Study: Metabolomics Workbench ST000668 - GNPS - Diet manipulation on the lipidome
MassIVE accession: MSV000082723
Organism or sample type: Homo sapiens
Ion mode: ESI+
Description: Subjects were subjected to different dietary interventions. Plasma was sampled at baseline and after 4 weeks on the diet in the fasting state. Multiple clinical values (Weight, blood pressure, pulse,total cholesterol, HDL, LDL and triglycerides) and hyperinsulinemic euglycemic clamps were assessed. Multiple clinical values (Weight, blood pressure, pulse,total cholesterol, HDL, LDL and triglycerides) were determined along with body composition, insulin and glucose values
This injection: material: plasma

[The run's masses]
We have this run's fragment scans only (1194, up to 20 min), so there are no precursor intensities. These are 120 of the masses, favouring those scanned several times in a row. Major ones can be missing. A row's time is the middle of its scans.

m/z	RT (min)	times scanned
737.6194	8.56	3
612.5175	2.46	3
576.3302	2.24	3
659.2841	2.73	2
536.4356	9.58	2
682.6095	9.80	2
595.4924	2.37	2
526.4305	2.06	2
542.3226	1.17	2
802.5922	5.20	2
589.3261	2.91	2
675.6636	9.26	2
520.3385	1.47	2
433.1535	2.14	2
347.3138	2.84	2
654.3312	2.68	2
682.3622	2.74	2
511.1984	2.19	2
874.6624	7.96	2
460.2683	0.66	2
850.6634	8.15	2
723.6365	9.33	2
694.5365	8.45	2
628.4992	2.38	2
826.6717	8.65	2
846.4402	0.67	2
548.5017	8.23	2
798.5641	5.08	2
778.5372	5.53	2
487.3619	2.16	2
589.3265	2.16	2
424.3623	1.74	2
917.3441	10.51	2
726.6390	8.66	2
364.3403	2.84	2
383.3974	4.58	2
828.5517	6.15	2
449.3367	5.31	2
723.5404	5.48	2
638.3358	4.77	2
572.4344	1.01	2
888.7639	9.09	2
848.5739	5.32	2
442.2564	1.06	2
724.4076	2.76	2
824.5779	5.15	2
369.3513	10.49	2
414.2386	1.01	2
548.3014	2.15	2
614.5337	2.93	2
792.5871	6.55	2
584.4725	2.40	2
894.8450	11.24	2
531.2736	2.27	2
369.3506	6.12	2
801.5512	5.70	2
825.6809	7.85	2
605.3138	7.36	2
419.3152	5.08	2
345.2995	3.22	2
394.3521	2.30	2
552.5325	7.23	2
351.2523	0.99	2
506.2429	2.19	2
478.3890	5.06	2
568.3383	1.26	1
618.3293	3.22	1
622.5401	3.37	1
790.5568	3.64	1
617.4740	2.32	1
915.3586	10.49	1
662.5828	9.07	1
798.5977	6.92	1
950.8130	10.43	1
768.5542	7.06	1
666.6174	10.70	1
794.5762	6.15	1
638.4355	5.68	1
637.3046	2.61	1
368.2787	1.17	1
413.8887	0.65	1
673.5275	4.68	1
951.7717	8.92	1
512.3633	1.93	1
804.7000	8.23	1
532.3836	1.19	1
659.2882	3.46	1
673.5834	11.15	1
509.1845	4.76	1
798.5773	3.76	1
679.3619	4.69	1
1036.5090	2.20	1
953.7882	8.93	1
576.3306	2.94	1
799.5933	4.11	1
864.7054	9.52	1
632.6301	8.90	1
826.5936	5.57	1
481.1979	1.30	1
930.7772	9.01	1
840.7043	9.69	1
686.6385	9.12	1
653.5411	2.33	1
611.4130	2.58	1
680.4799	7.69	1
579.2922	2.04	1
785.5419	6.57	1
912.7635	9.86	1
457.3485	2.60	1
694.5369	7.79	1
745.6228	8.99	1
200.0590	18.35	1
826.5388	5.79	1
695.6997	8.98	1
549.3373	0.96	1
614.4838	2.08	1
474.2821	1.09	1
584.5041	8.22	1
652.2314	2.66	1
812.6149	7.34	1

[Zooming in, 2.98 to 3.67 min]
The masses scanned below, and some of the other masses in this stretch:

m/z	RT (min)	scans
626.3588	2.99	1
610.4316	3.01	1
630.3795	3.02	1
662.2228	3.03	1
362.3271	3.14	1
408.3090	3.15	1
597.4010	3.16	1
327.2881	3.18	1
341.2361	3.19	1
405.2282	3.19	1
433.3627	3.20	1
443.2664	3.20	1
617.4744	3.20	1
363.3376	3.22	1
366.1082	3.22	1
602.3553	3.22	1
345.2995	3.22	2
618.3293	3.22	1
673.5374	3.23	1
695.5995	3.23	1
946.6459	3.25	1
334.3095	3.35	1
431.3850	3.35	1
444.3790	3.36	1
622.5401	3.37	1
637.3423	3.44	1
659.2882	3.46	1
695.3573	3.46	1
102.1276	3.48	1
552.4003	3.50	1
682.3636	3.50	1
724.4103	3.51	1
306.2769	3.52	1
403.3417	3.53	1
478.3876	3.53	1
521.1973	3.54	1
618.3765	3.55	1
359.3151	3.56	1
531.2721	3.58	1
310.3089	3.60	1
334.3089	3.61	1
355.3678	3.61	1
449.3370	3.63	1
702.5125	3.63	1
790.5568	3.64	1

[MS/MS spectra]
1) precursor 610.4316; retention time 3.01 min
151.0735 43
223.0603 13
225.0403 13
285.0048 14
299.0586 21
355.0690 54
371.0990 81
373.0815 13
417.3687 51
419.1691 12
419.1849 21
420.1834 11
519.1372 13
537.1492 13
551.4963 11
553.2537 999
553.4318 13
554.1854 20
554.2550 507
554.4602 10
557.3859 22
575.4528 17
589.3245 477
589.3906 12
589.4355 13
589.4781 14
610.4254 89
Ion formula probably C34H60NO8+. A better scan would help confirm this. Some main peaks are unassigned, so the spectrum may be mixed.

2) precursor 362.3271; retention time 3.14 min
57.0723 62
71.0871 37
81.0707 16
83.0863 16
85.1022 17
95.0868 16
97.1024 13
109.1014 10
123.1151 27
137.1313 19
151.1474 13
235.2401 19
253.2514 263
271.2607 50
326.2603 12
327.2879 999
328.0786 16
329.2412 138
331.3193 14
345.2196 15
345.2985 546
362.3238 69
Probably MG 17:0, C20H40O4, as [M+NH4]+. Estimated probability 0.83.
Peak formulas, by exact mass: 253.2514 = C17H33O+ | 271.2607 = C17H35O2+ (loss of C3H9NO2) | 327.2879 = C20H39O3+ (loss of H2O + NH3) | 345.2985 = C20H41O4+ (loss of NH3) | 362.3238 = C20H44NO4+ (precursor)

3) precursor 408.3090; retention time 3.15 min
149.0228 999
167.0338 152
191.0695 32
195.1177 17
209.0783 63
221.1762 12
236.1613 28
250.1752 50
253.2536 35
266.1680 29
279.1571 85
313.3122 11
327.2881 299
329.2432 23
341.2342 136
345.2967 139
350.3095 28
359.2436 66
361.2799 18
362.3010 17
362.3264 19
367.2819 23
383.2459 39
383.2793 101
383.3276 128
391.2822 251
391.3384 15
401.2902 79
Likely formula C24H38O4 ([M+NH4]+, ion C24H42NO4+). Estimated probability 0.79. Likely class: Benzene and substituted derivatives.
Peak formulas, by exact mass: 149.0228 = C8H5O3+ | 167.0338 = C8H7O4+ | 279.1571 = C16H23O4+ | 327.2881 = C20H39O3+ (loss of C4H3NO) | 391.2822 = C24H39O4+ (loss of NH3)

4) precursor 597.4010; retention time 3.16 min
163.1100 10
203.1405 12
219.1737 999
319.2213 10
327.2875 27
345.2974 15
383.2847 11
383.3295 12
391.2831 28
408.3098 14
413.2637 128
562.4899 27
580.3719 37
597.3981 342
[M+NH4]+ of C34H49N3O5; best candidate, uncertain: Cn1c(=O)n(Cc2cc(C(C)(C)C)c(O)c(C(C)(C)C)c2)c(=O)n(Cc2cc(C(C)(C)C)c(O)c(C(C)(C)C)c2)c1=O. A better scan would help confirm this. Estimated probability 0.58.
Structure candidates for C34H49N3O5 [M+NH4]+, most likely first: Cn1c(=O)n(Cc2cc(C(C)(C)C)c(O)c(C(C)(C)C)c2)c(=O)n(Cc2cc(C(C)(C)C)c(O)c(C(C)(C)C)c2)c1=O (58%) | none of these (42%)
Peak formulas, by exact mass: 219.1737 = C15H23O+ | 413.2637 = C24H35N3O3+• | 597.3981 = C34H53N4O5+ (precursor)

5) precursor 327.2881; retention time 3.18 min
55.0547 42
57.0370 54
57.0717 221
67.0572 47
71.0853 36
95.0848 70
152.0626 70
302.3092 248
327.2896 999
Ion formula probably C20H39O3+. A better scan would help confirm this.

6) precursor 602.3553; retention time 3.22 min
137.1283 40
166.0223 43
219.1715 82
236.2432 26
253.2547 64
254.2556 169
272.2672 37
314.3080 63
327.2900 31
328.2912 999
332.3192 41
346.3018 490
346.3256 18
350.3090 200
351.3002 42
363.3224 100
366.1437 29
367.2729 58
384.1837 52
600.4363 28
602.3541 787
Comes out with scan 4, and the two masses fit one molecule, C34H49N3O5, as [M+NH4]+ there and [M+Na]+ here. The ion is then C34H49N3NaO5+.

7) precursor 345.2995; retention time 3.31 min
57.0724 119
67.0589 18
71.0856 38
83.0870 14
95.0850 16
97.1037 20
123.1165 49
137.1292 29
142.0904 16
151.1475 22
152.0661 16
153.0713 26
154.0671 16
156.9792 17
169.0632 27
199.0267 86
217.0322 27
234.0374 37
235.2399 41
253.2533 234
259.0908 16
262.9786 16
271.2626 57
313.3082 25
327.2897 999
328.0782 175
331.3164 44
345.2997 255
Tentatively the lipid MG 17:0 (C20H40O4, [M+H]+). Estimated probability 0.61.
Peak formulas, by exact mass: 123.1165 = C9H15+ | 235.2399 = C17H31+ | 253.2533 = C17H33O+ (loss of C3H8O3) | 271.2626 = C17H35O2+ (loss of C3H6O2) | 327.2897 = C20H39O3+ (loss of H2O) | 345.2997 = C20H41O4+ (precursor)

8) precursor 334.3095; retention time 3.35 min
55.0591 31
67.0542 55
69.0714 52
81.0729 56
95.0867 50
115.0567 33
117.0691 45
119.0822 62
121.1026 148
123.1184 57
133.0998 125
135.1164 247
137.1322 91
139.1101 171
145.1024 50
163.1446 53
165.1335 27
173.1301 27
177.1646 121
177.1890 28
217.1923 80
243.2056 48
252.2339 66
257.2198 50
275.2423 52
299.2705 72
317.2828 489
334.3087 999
Ion formula C22H40NO+; adduct and structure open. A better scan would help confirm this. Estimated probability 0.97.
Peak formulas, by exact mass: 67.0542 = C5H7+ | 117.0691 = C9H9+ | 133.0998 = C10H13+ | 135.1164 = C10H15+ | 137.1322 = C10H17+ | 177.1646 = C13H21+ | 299.2705 = C22H35+ (loss of H2O + NH3) | 317.2828 = C22H37O+ (loss of NH3) | 334.3087 = C22H40NO+ (precursor)

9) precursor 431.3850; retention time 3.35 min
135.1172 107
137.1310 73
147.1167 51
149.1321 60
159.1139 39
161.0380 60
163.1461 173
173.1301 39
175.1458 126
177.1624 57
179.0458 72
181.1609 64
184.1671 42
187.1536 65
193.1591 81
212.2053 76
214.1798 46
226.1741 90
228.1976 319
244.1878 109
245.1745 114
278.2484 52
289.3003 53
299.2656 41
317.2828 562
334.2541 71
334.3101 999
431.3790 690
Small ions: 149.1321 C11H17+, 147.1167 C11H15+, 135.1172 C10H15+. No confident formula. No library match.

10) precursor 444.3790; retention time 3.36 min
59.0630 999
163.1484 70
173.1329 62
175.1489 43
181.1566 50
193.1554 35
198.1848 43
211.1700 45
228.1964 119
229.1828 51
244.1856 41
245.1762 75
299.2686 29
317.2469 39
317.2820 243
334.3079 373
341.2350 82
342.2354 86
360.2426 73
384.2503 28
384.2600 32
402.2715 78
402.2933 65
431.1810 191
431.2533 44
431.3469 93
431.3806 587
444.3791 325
Small ions: 173.1329 C13H17+, 163.1484 C12H19+. No confident formula. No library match.

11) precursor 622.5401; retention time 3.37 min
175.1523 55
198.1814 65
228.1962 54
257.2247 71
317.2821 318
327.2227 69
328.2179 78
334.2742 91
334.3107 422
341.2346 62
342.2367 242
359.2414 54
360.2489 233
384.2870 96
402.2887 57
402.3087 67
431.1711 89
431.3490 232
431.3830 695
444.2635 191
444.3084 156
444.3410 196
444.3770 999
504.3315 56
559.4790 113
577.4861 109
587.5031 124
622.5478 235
Ion formula probably C38H72NO5+.

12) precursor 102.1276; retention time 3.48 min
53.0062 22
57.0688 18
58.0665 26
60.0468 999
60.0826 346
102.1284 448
Ion formula probably C6H16N+. Some main peaks are unassigned, so the spectrum may be mixed.

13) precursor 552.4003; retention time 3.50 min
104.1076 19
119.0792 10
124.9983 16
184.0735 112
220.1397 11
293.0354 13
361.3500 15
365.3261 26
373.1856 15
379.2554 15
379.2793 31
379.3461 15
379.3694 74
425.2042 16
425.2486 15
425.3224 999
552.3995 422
Likely formula C28H58NO7P ([M+H]+, ion C28H59NO7P+).

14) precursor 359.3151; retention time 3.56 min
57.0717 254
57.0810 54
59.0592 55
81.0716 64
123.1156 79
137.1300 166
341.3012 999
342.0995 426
Ion formula probably C21H43O4+. A better scan would help confirm this.

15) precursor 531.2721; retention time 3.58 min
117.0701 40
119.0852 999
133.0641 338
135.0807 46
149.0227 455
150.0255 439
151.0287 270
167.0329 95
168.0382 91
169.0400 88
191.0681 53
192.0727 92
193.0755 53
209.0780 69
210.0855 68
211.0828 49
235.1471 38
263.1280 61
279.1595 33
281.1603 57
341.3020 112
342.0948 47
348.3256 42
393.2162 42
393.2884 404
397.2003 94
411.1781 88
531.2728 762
Small ions: 119.0852 C9H11+. Tentative formulas, best first: C25H43N2O8S+, score 0.10. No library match.

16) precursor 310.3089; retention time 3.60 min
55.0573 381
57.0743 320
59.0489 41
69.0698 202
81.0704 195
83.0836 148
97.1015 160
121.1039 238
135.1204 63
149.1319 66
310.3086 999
Ion formula C20H40NO+; adduct and structure open.

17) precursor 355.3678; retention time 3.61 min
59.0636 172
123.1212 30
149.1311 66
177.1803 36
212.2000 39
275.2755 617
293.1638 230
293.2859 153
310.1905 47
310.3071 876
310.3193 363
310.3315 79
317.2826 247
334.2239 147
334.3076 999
Likely formula C22H46N2O ([M+H]+, ion C22H47N2O+). Some main peaks are unassigned, so the spectrum may be mixed.

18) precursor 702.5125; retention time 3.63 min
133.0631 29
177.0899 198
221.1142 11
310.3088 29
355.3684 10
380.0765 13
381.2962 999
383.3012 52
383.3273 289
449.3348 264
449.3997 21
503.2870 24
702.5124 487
Likely Soblidotin, CCC(C)C(C(CC(=O)N1CCCC1C(OC)C(C)C(=O)NCCc1ccccc1)OC)N(C)C(=O)C(NC(=O)C(C(C)C)N(C)C)C(C)C or a close isomer (C39H67N5O6, [M+H]+). A better scan would help confirm this. Estimated probability 0.71.
Structure candidates for C39H67N5O6 [M+H]+, most likely first: Soblidotin, CCC(C)C(C(CC(=O)N1CCCC1C(OC)C(C)C(=O)NCCc1ccccc1)OC)N(C)C(=O)C(NC(=O)C(C(C)C)N(C)C)C(C)C (15%) | none of these (85%)
Peak formulas, by exact mass: 177.0899 = C11H13O2+ | 381.2962 = C18H41N2O6+ | 702.5124 = C39H68N5O6+ (precursor)

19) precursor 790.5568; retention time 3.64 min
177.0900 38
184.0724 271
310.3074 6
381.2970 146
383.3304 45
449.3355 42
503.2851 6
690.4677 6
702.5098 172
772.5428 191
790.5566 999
Ion formula probably C42H81NO10P+. Estimated probability 0.87. Likely class: Glycerophospholipids. A better scan would help confirm this.
Peak formulas, by exact mass: 177.0900 = C11H13O2+ | 184.0724 = C5H15NO4P+ | 381.2970 = C23H41O4+ | 383.3304 = C27H43O+ | 449.3355 = C24H50O5P+ | 772.5428 = C42H79NO9P+ (loss of H2O) | 790.5566 = C42H81NO10P+ (precursor)

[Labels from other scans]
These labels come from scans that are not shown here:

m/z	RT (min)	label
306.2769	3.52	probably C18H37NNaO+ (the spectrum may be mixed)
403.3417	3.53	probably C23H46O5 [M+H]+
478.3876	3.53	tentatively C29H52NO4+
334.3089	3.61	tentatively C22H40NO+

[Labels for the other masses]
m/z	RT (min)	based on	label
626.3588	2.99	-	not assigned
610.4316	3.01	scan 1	tentatively C34H60NO8+ (the spectrum may be mixed)
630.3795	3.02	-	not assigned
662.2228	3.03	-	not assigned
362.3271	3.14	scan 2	likely MG 17:0, C20H40O4 [M+NH4]+
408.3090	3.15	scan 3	probably C24H38O4 [M+NH4]+
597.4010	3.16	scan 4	tentatively Cn1c(=O)n(Cc2cc(C(C)(C)C)c(O)c(C(C)(C)C)c2)c(=O)n(Cc2cc(C(C)(C)C)c(O)c(C(C)(C)C)c2)c1=O, C34H49N3O5 [M+NH4]+, usually a lab contaminant
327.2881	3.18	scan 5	tentatively C20H39O3+
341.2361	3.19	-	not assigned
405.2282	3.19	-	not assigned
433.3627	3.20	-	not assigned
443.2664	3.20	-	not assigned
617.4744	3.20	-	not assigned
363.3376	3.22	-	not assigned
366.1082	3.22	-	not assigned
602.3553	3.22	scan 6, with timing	probably [M+Na]+ of the molecule that gives 597.4010 (C34H49N3O5), usually a lab contaminant
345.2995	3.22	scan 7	tentatively MG 17:0, C20H40O4 [M+H]+
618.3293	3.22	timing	probably [M+K]+ of the molecule that gives 597.4010 (C34H49N3O5), usually a lab contaminant
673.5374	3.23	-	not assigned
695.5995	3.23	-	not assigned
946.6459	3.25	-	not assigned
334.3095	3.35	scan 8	probably C22H40NO+
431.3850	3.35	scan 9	not assigned
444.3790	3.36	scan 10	not assigned
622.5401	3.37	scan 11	tentatively C38H72NO5+
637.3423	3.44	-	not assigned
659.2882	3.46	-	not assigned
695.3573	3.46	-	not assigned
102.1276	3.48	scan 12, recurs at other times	tentatively C6H16N+ (the spectrum may be mixed) (perhaps background, or a peak's tail)
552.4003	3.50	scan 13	probably C28H58NO7P [M+H]+
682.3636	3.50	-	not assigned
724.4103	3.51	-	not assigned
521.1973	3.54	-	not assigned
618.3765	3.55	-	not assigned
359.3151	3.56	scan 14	tentatively C21H43O4+
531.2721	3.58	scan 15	not assigned
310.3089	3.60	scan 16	probably C20H40NO+
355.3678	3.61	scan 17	probably C22H46N2O [M+H]+ (the spectrum may be mixed)
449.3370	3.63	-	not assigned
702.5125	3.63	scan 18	likely Soblidotin or an isomer, C39H67N5O6 [M+H]+
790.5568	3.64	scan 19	tentatively C42H81NO10P+

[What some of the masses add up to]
- At 3.16 min, 3 masses probably come from one molecule, tentatively Cn1c(=O)n(Cc2cc(C(C)(C)C)c(O)c(C(C)(C)C)c2)c(=O)n(Cc2cc(C(C)(C)C)c(O)c(C(C)(C)C)c2)c1=O (C34H49N3O5), usually a lab contaminant: 597.4010 [M+NH4]+, 602.3553 [M+Na]+ and 618.3293 [M+K]+.